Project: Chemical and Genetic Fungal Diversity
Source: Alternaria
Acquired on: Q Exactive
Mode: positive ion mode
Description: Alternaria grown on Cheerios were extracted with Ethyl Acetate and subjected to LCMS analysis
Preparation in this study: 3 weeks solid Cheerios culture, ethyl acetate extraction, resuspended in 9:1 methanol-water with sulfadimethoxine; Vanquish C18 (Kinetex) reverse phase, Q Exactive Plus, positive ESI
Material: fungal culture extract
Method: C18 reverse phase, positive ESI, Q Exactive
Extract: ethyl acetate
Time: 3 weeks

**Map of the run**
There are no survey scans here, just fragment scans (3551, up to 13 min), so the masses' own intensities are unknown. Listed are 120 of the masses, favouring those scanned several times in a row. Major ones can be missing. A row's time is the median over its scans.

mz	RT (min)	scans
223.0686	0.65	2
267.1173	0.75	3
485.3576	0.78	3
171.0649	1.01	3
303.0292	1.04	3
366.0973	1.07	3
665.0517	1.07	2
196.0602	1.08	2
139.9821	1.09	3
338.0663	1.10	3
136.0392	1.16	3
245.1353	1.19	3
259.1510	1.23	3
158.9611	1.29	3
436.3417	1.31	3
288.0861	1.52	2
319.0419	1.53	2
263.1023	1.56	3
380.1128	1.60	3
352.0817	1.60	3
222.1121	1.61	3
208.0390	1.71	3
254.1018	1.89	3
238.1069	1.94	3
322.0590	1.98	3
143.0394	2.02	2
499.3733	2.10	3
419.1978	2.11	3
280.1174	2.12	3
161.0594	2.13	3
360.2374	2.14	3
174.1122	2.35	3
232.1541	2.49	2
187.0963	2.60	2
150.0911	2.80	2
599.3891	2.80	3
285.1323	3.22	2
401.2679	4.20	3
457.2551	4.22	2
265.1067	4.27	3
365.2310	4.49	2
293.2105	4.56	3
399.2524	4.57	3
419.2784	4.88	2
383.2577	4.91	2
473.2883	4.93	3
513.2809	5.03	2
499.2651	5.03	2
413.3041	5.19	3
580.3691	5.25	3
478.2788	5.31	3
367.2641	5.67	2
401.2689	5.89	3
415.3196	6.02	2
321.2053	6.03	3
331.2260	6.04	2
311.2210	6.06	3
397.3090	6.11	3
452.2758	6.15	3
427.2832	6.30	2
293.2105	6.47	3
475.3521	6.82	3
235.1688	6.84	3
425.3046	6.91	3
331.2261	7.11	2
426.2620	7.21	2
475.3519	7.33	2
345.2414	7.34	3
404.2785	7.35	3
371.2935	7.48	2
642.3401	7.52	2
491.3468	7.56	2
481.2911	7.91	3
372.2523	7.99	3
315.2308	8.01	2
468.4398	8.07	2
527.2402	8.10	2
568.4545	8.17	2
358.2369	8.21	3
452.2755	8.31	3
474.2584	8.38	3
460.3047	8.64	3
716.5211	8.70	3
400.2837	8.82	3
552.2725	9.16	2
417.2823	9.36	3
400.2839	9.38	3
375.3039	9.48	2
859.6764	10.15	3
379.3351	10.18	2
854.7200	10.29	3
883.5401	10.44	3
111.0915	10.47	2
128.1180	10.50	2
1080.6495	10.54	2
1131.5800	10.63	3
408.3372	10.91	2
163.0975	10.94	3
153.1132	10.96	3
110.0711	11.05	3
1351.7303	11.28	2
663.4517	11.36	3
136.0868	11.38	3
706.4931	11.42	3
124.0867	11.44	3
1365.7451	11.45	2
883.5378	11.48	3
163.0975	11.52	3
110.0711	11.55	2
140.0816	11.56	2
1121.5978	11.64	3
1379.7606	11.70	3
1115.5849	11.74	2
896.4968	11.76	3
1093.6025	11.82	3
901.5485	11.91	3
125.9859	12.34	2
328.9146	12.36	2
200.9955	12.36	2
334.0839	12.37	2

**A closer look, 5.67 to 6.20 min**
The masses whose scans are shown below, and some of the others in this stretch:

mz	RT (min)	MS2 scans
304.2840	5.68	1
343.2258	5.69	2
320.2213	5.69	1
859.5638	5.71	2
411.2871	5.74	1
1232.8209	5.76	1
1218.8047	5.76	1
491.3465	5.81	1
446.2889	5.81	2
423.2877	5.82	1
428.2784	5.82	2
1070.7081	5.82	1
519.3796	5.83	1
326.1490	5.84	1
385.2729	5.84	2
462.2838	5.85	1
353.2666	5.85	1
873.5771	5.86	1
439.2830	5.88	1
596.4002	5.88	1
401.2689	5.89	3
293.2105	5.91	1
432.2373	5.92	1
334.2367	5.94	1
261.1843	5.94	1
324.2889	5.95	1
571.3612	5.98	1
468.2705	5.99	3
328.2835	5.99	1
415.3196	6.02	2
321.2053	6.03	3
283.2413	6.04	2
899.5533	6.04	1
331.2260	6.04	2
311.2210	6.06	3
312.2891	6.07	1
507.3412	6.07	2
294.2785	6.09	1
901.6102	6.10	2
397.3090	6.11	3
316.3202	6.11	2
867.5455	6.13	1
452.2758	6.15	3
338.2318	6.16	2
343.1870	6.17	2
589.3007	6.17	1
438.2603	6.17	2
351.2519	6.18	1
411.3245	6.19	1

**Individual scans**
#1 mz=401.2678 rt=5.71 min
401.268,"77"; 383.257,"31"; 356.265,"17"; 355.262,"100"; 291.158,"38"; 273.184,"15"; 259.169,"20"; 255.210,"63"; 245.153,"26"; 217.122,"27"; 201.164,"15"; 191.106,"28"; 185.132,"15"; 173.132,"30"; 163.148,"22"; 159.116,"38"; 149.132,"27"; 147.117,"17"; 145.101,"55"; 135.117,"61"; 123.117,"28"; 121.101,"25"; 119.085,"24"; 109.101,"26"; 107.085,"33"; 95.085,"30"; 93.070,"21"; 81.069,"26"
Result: Ion formula C25H37O4+; adduct and structure open. Confidence 1.00.
Assigned peaks:
  401.268 = C25H37O4+ precursor
  383.257 = C25H35O3+ (loss of H2O)
  355.262 = C24H35O2+ (loss of CH2O2)
  291.158 = C17H23O4+
  273.184 = C18H25O2+
  259.169 = C17H23O2+
  255.210 = C19H27+
  245.153 = C16H21O2+
  217.122 = C14H17O2+
  201.164 = C15H21+
  191.106 = C12H15O2+
  185.132 = C14H17+
  173.132 = C13H17+
  163.148 = C12H19+
  159.116 = C12H15+
  149.132 = C11H17+
  147.117 = C11H15+
  145.101 = C11H13+
  135.117 = C10H15+
  123.117 = C9H15+
  121.101 = C9H13+
  119.085 = C9H11+
  109.101 = C8H13+
  107.085 = C8H11+
  95.085 = C7H11+
  93.070 = C7H9+
  81.069 = C6H9+

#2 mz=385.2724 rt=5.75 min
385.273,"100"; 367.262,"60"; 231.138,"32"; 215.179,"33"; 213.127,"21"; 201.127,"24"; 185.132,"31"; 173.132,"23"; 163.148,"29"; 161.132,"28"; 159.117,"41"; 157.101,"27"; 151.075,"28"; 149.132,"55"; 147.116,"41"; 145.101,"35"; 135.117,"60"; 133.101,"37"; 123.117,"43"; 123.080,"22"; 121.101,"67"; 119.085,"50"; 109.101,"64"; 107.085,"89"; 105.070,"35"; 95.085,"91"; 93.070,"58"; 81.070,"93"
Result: Ion formula C25H37O3+; adduct and structure open. Confidence 1.00. Class: Prenol lipids.
Assigned peaks:
  385.273 = C25H37O3+ precursor
  367.262 = C25H35O2+ (loss of H2O)
  231.138 = C15H19O2+
  215.179 = C16H23+
  213.127 = C15H17O+
  201.127 = C14H17O+
  185.132 = C14H17+
  173.132 = C13H17+
  163.148 = C12H19+
  161.132 = C12H17+
  159.117 = C12H15+
  157.101 = C12H13+
  151.075 = C9H11O2+
  149.132 = C11H17+
  147.116 = C11H15+
  145.101 = C11H13+
  135.117 = C10H15+
  133.101 = C10H13+
  123.117 = C9H15+
  123.080 = C8H11O+
  121.101 = C9H13+
  119.085 = C9H11+
  109.101 = C8H13+
  107.085 = C8H11+
  105.070 = C8H9+
  95.085 = C7H11+
  93.070 = C7H9+
  81.070 = C6H9+

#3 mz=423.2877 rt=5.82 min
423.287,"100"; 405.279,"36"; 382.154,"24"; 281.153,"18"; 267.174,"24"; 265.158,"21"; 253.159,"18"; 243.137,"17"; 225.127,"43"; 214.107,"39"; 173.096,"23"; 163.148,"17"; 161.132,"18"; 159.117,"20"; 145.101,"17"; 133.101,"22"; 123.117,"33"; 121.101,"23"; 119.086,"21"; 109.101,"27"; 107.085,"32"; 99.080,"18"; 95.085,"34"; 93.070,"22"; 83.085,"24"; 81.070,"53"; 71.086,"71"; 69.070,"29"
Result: Tentative composition C28H39O3+. Confidence 0.88.
Assigned peaks:
  423.287 = C28H39O3+ precursor
  405.279 = C28H37O2+ (loss of H2O)
  281.153 = C19H21O2+
  267.174 = C19H23O+
  265.158 = C19H21O+
  253.159 = C18H21O+
  243.137 = C16H19O2+
  225.127 = C16H17O+
  173.096 = C12H13O+
  163.148 = C12H19+
  161.132 = C12H17+
  159.117 = C12H15+
  145.101 = C11H13+
  133.101 = C10H13+
  123.117 = C9H15+
  121.101 = C9H13+
  119.086 = C9H11+
  109.101 = C8H13+
  107.085 = C8H11+
  99.080 = C6H11O+
  95.085 = C7H11+
  93.070 = C7H9+
  83.085 = C6H11+
  81.070 = C6H9+
  71.086 = C5H11+
  69.070 = C5H9+

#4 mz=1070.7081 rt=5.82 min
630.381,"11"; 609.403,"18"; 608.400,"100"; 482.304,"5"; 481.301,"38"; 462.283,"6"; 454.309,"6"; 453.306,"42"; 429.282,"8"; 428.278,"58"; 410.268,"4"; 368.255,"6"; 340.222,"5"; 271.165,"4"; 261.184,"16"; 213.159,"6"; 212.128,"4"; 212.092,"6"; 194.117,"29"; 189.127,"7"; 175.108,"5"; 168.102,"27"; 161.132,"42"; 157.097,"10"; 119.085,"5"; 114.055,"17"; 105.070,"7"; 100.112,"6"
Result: Small ions: 161.132 C12H17+, 157.097 C7H13N2O2+, 114.055 C5H8NO2+, 105.070 C8H9+, 100.112 C6H14N+.

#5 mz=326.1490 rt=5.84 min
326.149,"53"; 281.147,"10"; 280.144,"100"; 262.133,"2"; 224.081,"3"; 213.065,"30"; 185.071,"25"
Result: Ion C18H20N3O3+, likely [M+H]+ of C18H19N3O3; structure open. Confidence 1.00.
Structure candidates for C18H19N3O3 [M+H]+, most likely first:
  CCC(C)C(NC(=O)c1cc2c(cn1)[nH]c1ccccc12)C(=O)O: 0.05
  CC(C)CC(NC(=O)c1nccc2c1[nH]c1ccccc12)C(=O)O (in silico): 0.04
  CC(C)CC(NC(=O)c1cc2c(cn1)[nH]c1ccccc12)C(=O)O: 0.03
  none of these: 0.88
Assigned peaks:
  326.149 = C18H20N3O3+ precursor
  280.144 = C17H18N3O+ (loss of CH2O2)
  213.065 = C12H9N2O2+
  185.071 = C11H9N2O+

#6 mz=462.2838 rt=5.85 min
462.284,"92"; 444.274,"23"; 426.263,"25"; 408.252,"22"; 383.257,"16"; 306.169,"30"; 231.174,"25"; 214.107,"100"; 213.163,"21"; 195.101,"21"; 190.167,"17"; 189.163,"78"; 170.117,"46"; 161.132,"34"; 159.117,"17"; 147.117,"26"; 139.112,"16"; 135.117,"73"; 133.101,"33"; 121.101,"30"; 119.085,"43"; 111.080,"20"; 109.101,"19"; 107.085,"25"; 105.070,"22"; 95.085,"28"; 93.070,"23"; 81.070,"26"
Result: Ion C26H40NO6+, likely [M+H]+ of C26H39NO6; structure open. Confidence 0.86.
Assigned peaks:
  462.284 = C26H40NO6+ precursor
  444.274 = C26H38NO5+ (loss of H2O)
  426.263 = C26H36NO4+ (loss of 2 H2O)
  408.252 = C26H34NO3+ (loss of 3 H2O)
  383.257 = C25H35O3+ (loss of CH5NO3)
  306.169 = C17H24NO4+
  231.174 = C16H23O+
  214.107 = C10H16NO4+
  213.163 = C16H21+
  195.101 = C11H15O3+
  189.163 = C14H21+
  170.117 = C9H16NO2+
  161.132 = C12H17+
  159.117 = C12H15+
  147.117 = C11H15+
  139.112 = C9H15O+
  135.117 = C10H15+
  133.101 = C10H13+
  121.101 = C9H13+
  119.085 = C9H11+
  111.080 = C7H11O+
  109.101 = C8H13+
  107.085 = C8H11+
  105.070 = C8H9+
  95.085 = C7H11+
  93.070 = C7H9+
  81.070 = C6H9+

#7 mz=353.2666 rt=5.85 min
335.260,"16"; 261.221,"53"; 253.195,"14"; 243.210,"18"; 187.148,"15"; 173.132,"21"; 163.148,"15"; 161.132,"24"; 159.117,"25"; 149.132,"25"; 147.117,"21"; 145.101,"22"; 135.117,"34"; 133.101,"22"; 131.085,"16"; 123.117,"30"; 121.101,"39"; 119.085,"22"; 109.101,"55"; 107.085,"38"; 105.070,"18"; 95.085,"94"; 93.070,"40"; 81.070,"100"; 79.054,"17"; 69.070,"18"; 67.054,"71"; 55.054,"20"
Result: Lipid MG 18:3 (C21H36O4, [M+H]+); chains and positions are not fixed. Confidence 0.93.
Assigned peaks:
  261.221 = C18H29O+ (loss of C3H8O3)
  253.195 = C19H25+
  243.210 = C18H27+
  187.148 = C14H19+
  173.132 = C13H17+
  163.148 = C12H19+
  161.132 = C12H17+
  159.117 = C12H15+
  149.132 = C11H17+
  147.117 = C11H15+
  145.101 = C11H13+
  135.117 = C10H15+
  133.101 = C10H13+
  131.085 = C10H11+
  123.117 = C9H15+
  121.101 = C9H13+
  119.085 = C9H11+
  109.101 = C8H13+
  107.085 = C8H11+
  105.070 = C8H9+
  95.085 = C7H11+
  93.070 = C7H9+
  81.070 = C6H9+
  79.054 = C6H7+
  69.070 = C5H9+
  67.054 = C5H7+
  55.054 = C4H7+

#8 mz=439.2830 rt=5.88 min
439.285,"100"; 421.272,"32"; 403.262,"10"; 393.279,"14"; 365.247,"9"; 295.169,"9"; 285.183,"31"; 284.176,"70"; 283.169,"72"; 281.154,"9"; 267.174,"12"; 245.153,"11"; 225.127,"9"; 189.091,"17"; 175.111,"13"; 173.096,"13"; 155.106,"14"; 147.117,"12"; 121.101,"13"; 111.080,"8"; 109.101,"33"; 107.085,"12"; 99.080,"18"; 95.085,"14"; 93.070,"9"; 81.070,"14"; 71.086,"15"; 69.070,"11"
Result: Ion formula C28H39O4+; adduct and structure open. Confidence 0.99.
Assigned peaks:
  439.285 = C28H39O4+ precursor
  421.272 = C28H37O3+ (loss of H2O)
  403.262 = C28H35O2+ (loss of 2 H2O)
  393.279 = C27H37O2+ (loss of CH2O2)
  365.247 = C25H33O2+ (loss of C3H6O2)
  295.169 = C20H23O2+
  284.176 = C19H24O2+•
  283.169 = C19H23O2+
  281.154 = C19H21O2+
  267.174 = C19H23O+
  245.153 = C16H21O2+
  225.127 = C16H17O+
  189.091 = C12H13O2+
  175.111 = C12H15O+
  173.096 = C12H13O+
  155.106 = C9H15O2+
  147.117 = C11H15+
  121.101 = C9H13+
  111.080 = C7H11O+
  109.101 = C8H13+
  107.085 = C8H11+
  99.080 = C6H11O+
  95.085 = C7H11+
  93.070 = C7H9+
  81.070 = C6H9+
  71.086 = C5H11+
  69.070 = C5H9+

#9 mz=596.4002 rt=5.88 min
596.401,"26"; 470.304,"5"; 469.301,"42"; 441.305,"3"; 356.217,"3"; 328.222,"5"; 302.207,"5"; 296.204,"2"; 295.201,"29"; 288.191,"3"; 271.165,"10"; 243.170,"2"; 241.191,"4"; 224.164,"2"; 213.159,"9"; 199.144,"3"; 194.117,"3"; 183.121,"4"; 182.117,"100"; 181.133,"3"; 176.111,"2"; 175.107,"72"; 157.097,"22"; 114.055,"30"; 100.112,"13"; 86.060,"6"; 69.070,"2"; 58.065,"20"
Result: Ion C30H54N5O7+, likely [M+H]+ of C30H53N5O7; structure open. Confidence 0.99. Class: Peptidomimetics.
Assigned peaks:
  596.401 = C30H54N5O7+ precursor
  469.301 = C23H41N4O6+
  328.222 = C16H30N3O4+
  302.207 = C14H28N3O4+
  295.201 = C16H27N2O3+
  271.165 = C13H23N2O4+
  213.159 = C11H21N2O2+
  182.117 = C10H16NO2+
  175.107 = C7H15N2O3+
  157.097 = C7H13N2O2+
  114.055 = C5H8NO2+
  100.112 = C6H14N+
  86.060 = C4H8NO+
  58.065 = C3H8N+

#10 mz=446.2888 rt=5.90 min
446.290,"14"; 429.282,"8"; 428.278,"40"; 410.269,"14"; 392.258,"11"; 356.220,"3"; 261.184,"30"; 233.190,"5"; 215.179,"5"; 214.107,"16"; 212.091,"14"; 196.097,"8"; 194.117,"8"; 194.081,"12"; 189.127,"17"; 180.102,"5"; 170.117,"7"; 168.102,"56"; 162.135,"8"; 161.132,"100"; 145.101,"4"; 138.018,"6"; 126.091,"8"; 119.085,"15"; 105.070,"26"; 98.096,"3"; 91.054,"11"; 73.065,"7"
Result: Ion formula C26H40NO5+; adduct and structure open. Confidence 0.98.
Assigned peaks:
  446.290 = C26H40NO5+ precursor
  428.278 = C26H38NO4+ (loss of H2O)
  410.269 = C26H36NO3+ (loss of 2 H2O)
  392.258 = C26H34NO2+ (loss of 3 H2O)
  261.184 = C17H25O2+
  233.190 = C16H25O+
  215.179 = C16H23+
  214.107 = C10H16NO4+
  212.091 = C10H14NO4+
  196.097 = C10H14NO3+
  194.117 = C11H16NO2+
  194.081 = C10H12NO3+
  189.127 = C13H17O+
  180.102 = C10H14NO2+
  170.117 = C9H16NO2+
  168.102 = C9H14NO2+
  161.132 = C12H17+
  145.101 = C11H13+
  138.018 = C6H4NO3+
  126.091 = C7H12NO+
  119.085 = C9H11+
  105.070 = C8H9+
  91.054 = C7H7+
  73.065 = C4H9O+

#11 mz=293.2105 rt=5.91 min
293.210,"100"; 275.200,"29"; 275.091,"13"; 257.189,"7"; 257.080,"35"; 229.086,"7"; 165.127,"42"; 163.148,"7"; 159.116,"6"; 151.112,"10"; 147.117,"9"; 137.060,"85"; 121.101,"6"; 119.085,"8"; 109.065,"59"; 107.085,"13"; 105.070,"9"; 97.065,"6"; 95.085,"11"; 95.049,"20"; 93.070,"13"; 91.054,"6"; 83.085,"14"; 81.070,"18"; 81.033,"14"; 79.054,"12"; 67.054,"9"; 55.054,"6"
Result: Ion formula C18H29O3+; adduct and structure open. May be an in-source fragment. Confidence 0.99.
Assigned peaks:
  293.210 = C18H29O3+ precursor
  275.200 = C18H27O2+ (loss of H2O)
  257.189 = C18H25O+ (loss of 2 H2O)
  165.127 = C11H17O+
  163.148 = C12H19+
  159.116 = C12H15+
  151.112 = C10H15O+
  147.117 = C11H15+
  137.060 = C8H9O2+
  121.101 = C9H13+
  119.085 = C9H11+
  109.065 = C7H9O+
  107.085 = C8H11+
  105.070 = C8H9+
  97.065 = C6H9O+
  95.085 = C7H11+
  95.049 = C6H7O+
  93.070 = C7H9+
  91.054 = C7H7+
  83.085 = C6H11+
  81.070 = C6H9+
  81.033 = C5H5O+
  79.054 = C6H7+
  67.054 = C5H7+
  55.054 = C4H7+

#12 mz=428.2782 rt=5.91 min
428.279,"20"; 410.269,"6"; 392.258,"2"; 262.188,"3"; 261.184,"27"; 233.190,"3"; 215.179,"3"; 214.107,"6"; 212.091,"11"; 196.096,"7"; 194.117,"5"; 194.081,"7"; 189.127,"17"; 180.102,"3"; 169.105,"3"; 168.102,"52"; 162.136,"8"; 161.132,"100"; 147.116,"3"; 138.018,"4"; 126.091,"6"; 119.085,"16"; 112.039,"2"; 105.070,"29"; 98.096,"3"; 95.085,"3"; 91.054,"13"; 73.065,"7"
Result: Ion formula C26H38NO4+; adduct and structure open. Confidence 0.98.
Assigned peaks:
  428.279 = C26H38NO4+ precursor
  410.269 = C26H36NO3+ (loss of H2O)
  261.184 = C17H25O2+
  214.107 = C10H16NO4+
  212.091 = C10H14NO4+
  196.096 = C10H14NO3+
  194.117 = C11H16NO2+
  194.081 = C10H12NO3+
  189.127 = C13H17O+
  168.102 = C9H14NO2+
  161.132 = C12H17+
  126.091 = C7H12NO+
  119.085 = C9H11+
  105.070 = C8H9+
  91.054 = C7H7+
  73.065 = C4H9O+

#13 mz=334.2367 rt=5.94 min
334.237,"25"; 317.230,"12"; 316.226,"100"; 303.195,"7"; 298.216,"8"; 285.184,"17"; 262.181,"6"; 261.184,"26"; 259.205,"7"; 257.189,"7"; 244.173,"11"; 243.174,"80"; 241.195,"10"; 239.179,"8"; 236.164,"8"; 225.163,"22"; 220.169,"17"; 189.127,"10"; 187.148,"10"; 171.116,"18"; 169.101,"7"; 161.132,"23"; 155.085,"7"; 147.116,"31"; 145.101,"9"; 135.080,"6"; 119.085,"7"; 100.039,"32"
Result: Ion formula C20H32NO3+; adduct and structure open. Confidence 0.99.
Assigned peaks:
  334.237 = C20H32NO3+ precursor
  316.226 = C20H30NO2+ (loss of H2O)
  303.195 = C19H27O3+ (loss of CH5N)
  298.216 = C20H28NO+ (loss of 2 H2O)
  285.184 = C19H25O2+
  261.184 = C17H25O2+ (loss of C3H7NO)
  259.205 = C18H27O+ (loss of C2H5NO2)
  257.189 = C18H25O+ (loss of C2H7NO2)
  243.174 = C17H23O+ (loss of C3H9NO2)
  241.195 = C18H25+ (loss of C2H7NO3)
  239.179 = C18H23+
  236.164 = C14H22NO2+ (loss of C6H10O)
  225.163 = C17H21+
  220.169 = C14H22NO+
  189.127 = C13H17O+
  187.148 = C14H19+
  171.116 = C13H15+
  169.101 = C13H13+
  161.132 = C12H17+
  155.085 = C12H11+
  147.116 = C11H15+
  145.101 = C11H13+
  135.080 = C9H11O+
  119.085 = C9H11+
  100.039 = C4H6NO2+

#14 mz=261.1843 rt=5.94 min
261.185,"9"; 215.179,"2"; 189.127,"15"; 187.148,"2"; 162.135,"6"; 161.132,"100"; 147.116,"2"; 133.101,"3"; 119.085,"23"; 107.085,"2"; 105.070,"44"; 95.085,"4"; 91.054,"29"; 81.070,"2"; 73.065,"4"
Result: Ion formula C17H25O2+; adduct and structure open. Confidence 1.00. Class: Prenol lipids.
Assigned peaks:
  261.185 = C17H25O2+ precursor
  189.127 = C13H17O+ (loss of C4H8O)
  161.132 = C12H17+
  119.085 = C9H11+
  105.070 = C8H9+
  91.054 = C7H7+

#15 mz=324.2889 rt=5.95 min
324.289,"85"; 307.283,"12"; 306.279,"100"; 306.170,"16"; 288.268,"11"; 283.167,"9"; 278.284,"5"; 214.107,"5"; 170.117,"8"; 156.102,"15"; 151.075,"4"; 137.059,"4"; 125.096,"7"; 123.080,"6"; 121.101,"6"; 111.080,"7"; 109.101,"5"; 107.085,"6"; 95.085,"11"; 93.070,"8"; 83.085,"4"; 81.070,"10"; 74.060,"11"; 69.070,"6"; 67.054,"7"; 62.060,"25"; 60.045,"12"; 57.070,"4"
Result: Ion formula C20H38NO2+; adduct and structure open. May be an in-source fragment. Confidence 1.00.
Assigned peaks:
  324.289 = C20H38NO2+ precursor
  306.279 = C20H36NO+ (loss of H2O)
  288.268 = C20H34N+ (loss of 2 H2O)
  278.284 = C19H36N+ (loss of CH2O2)
  170.117 = C9H16NO2+
  156.102 = C8H14NO2+
  151.075 = C9H11O2+
  137.059 = C8H9O2+
  125.096 = C8H13O+
  123.080 = C8H11O+
  121.101 = C9H13+
  111.080 = C7H11O+
  109.101 = C8H13+
  107.085 = C8H11+
  95.085 = C7H11+
  93.070 = C7H9+
  83.085 = C6H11+
  81.070 = C6H9+
  74.060 = C3H8NO+
  69.070 = C5H9+
  67.054 = C5H7+
  62.060 = C2H8NO+
  60.045 = C2H6NO+
  57.070 = C4H9+

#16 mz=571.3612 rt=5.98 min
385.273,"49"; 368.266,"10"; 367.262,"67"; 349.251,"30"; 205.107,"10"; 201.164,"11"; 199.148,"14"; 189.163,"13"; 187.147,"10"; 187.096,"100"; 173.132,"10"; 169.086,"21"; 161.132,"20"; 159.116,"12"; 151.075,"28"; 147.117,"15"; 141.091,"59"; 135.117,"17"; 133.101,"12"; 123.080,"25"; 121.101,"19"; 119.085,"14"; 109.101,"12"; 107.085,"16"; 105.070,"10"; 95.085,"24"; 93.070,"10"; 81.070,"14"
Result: Ion formula C34H51O7+; adduct and structure open. Confidence 0.99.
Assigned peaks:
  385.273 = C25H37O3+
  367.262 = C25H35O2+
  349.251 = C25H33O+
  205.107 = C9H17O5+
  201.164 = C15H21+
  199.148 = C15H19+
  189.163 = C14H21+
  187.147 = C14H19+
  187.096 = C9H15O4+
  173.132 = C13H17+
  169.086 = C9H13O3+
  161.132 = C12H17+
  159.116 = C12H15+
  151.075 = C9H11O2+
  147.117 = C11H15+
  141.091 = C8H13O2+
  135.117 = C10H15+
  133.101 = C10H13+
  123.080 = C8H11O+
  121.101 = C9H13+
  119.085 = C9H11+
  109.101 = C8H13+
  107.085 = C8H11+
  105.070 = C8H9+
  95.085 = C7H11+
  93.070 = C7H9+
  81.070 = C6H9+

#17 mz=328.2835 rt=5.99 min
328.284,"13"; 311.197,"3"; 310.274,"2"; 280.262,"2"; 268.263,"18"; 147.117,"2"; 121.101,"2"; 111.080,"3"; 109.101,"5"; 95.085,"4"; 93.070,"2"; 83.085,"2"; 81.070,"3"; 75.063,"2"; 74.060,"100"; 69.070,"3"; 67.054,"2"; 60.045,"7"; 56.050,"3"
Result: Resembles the [M+H]+ spectrum of 3-hydroxyhexadecanoyl serine (CCCCCCCCCCCCCC(O)CC(=O)NC(CO)C(=O)O, m/z 360.2744); the precursor differs by -O2. Formula C19H37NO3, [M+H]+. The scaffold is a hypothesis.
Assigned peaks:
  328.284 = C19H38NO3+ precursor
  310.274 = C19H36NO2+ (loss of H2O)
  121.101 = C9H13+
  109.101 = C8H13+
  95.085 = C7H11+
  93.070 = C7H9+
  83.085 = C6H11+
  81.070 = C6H9+
  74.060 = C3H8NO+
  69.070 = C5H9+
  67.054 = C5H7+
  60.045 = C2H6NO+
  56.050 = C3H6N+

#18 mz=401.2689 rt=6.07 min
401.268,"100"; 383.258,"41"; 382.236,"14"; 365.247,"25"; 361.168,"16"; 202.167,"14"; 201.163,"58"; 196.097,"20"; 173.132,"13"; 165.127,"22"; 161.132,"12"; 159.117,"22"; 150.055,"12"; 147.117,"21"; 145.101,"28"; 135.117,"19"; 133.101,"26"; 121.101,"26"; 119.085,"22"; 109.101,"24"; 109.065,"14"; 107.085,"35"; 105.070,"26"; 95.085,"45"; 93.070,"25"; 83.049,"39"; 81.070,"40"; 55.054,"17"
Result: Ion formula C25H37O4+; adduct and structure open. Confidence 1.00.
Assigned peaks:
  401.268 = C25H37O4+ precursor
  383.258 = C25H35O3+ (loss of H2O)
  365.247 = C25H33O2+ (loss of 2 H2O)
  201.163 = C15H21+
  173.132 = C13H17+
  165.127 = C11H17O+
  161.132 = C12H17+
  159.117 = C12H15+
  147.117 = C11H15+
  145.101 = C11H13+
  135.117 = C10H15+
  133.101 = C10H13+
  121.101 = C9H13+
  119.085 = C9H11+
  109.101 = C8H13+
  109.065 = C7H9O+
  107.085 = C8H11+
  105.070 = C8H9+
  95.085 = C7H11+
  93.070 = C7H9+
  83.049 = C5H7O+
  81.070 = C6H9+
  55.054 = C4H7+

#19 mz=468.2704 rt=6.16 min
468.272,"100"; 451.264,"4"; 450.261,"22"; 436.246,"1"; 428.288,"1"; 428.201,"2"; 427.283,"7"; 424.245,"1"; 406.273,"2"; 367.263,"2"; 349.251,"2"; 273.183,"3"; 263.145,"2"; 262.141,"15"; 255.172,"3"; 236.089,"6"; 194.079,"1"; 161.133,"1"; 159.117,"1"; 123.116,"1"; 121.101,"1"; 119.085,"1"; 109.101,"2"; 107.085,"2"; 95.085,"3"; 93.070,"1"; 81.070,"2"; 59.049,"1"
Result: Ion C26H39NNaO5+, likely [M+Na]+ of C26H39NO5; structure open. This scan alone may not settle the call. Confidence 0.88.
Assigned peaks:
  468.272 = C26H39NNaO5+ precursor
  450.261 = C26H37NNaO4+ (loss of H2O)
  436.246 = C25H35NNaO4+ (loss of CH4O)
  424.245 = C24H35NNaO4+ (loss of C2H4O)
  367.263 = C25H35O2+
  349.251 = C25H33O+
  273.183 = C16H26NaO2+
  262.141 = C13H21NNaO3+
  255.172 = C16H24NaO+
  236.089 = C10H15NNaO4+
  194.079 = C8H13NNaO3+
  161.133 = C12H17+
  159.117 = C12H15+
  123.116 = C9H15+
  121.101 = C9H13+
  119.085 = C9H11+
  109.101 = C8H13+
  107.085 = C8H11+
  95.085 = C7H11+
  93.070 = C7H9+
  81.070 = C6H9+
  59.049 = C3H7O+

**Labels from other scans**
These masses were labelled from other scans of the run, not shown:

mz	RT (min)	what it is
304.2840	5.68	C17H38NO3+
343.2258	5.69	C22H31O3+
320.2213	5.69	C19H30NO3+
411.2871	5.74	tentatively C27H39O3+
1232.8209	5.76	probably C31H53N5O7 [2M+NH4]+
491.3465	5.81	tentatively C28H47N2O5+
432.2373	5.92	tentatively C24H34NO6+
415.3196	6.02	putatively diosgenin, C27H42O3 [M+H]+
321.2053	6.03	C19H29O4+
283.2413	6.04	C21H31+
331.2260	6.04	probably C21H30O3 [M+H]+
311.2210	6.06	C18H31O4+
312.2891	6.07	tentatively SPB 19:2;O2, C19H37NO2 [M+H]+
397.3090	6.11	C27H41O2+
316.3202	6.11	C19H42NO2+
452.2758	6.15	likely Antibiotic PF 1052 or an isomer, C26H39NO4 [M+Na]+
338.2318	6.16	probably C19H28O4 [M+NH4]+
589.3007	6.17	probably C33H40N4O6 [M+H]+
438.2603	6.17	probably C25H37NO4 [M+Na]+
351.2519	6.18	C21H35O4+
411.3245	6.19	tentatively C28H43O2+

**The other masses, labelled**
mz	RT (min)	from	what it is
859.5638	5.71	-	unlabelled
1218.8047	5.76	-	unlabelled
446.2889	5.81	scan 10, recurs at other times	C26H40NO5+ (perhaps background, or a peak's tail)
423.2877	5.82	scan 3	tentatively C28H39O3+
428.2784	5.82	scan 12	C26H38NO4+
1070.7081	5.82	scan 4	unlabelled
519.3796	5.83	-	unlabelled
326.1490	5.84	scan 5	probably C18H19N3O3 [M+H]+
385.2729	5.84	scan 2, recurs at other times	C25H37O3+ (perhaps background, or a peak's tail)
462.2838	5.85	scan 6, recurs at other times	probably C26H39NO6 [M+H]+ (perhaps background, or a peak's tail)
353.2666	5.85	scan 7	MG 18:3, C21H36O4 [M+H]+
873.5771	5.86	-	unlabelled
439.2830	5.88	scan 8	C28H39O4+
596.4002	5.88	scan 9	probably C30H53N5O7 [M+H]+
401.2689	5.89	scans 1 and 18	C25H37O4+
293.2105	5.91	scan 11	C18H29O3+
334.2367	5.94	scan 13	C20H32NO3+
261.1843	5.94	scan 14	C17H25O2+
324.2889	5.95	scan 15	C20H38NO2+
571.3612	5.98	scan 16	C34H51O7+
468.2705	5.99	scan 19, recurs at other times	probably C26H39NO5 [M+Na]+ (perhaps background, or a peak's tail)
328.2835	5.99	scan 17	probably C19H37NO3 [M+H]+
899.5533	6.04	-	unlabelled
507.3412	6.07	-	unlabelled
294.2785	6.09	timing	probably [M+H-H2O]+ of the molecule that gives 312.2891 (tentatively SPB 19:2;O2)
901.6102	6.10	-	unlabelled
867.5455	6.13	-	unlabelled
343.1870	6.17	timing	probably [M+Na]+ of the molecule that gives 338.2318 (C19H28O4)

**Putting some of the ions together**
- At 6.07 min, 2 masses probably come from one molecule, tentatively SPB 19:2;O2 (C19H37NO2): 312.2891 [M+H]+ and 294.2785 [M+H-H2O]+.
- At 6.16 min, 2 masses probably come from one molecule, C19H28O4: 338.2318 [M+NH4]+ and 343.1870 [M+Na]+.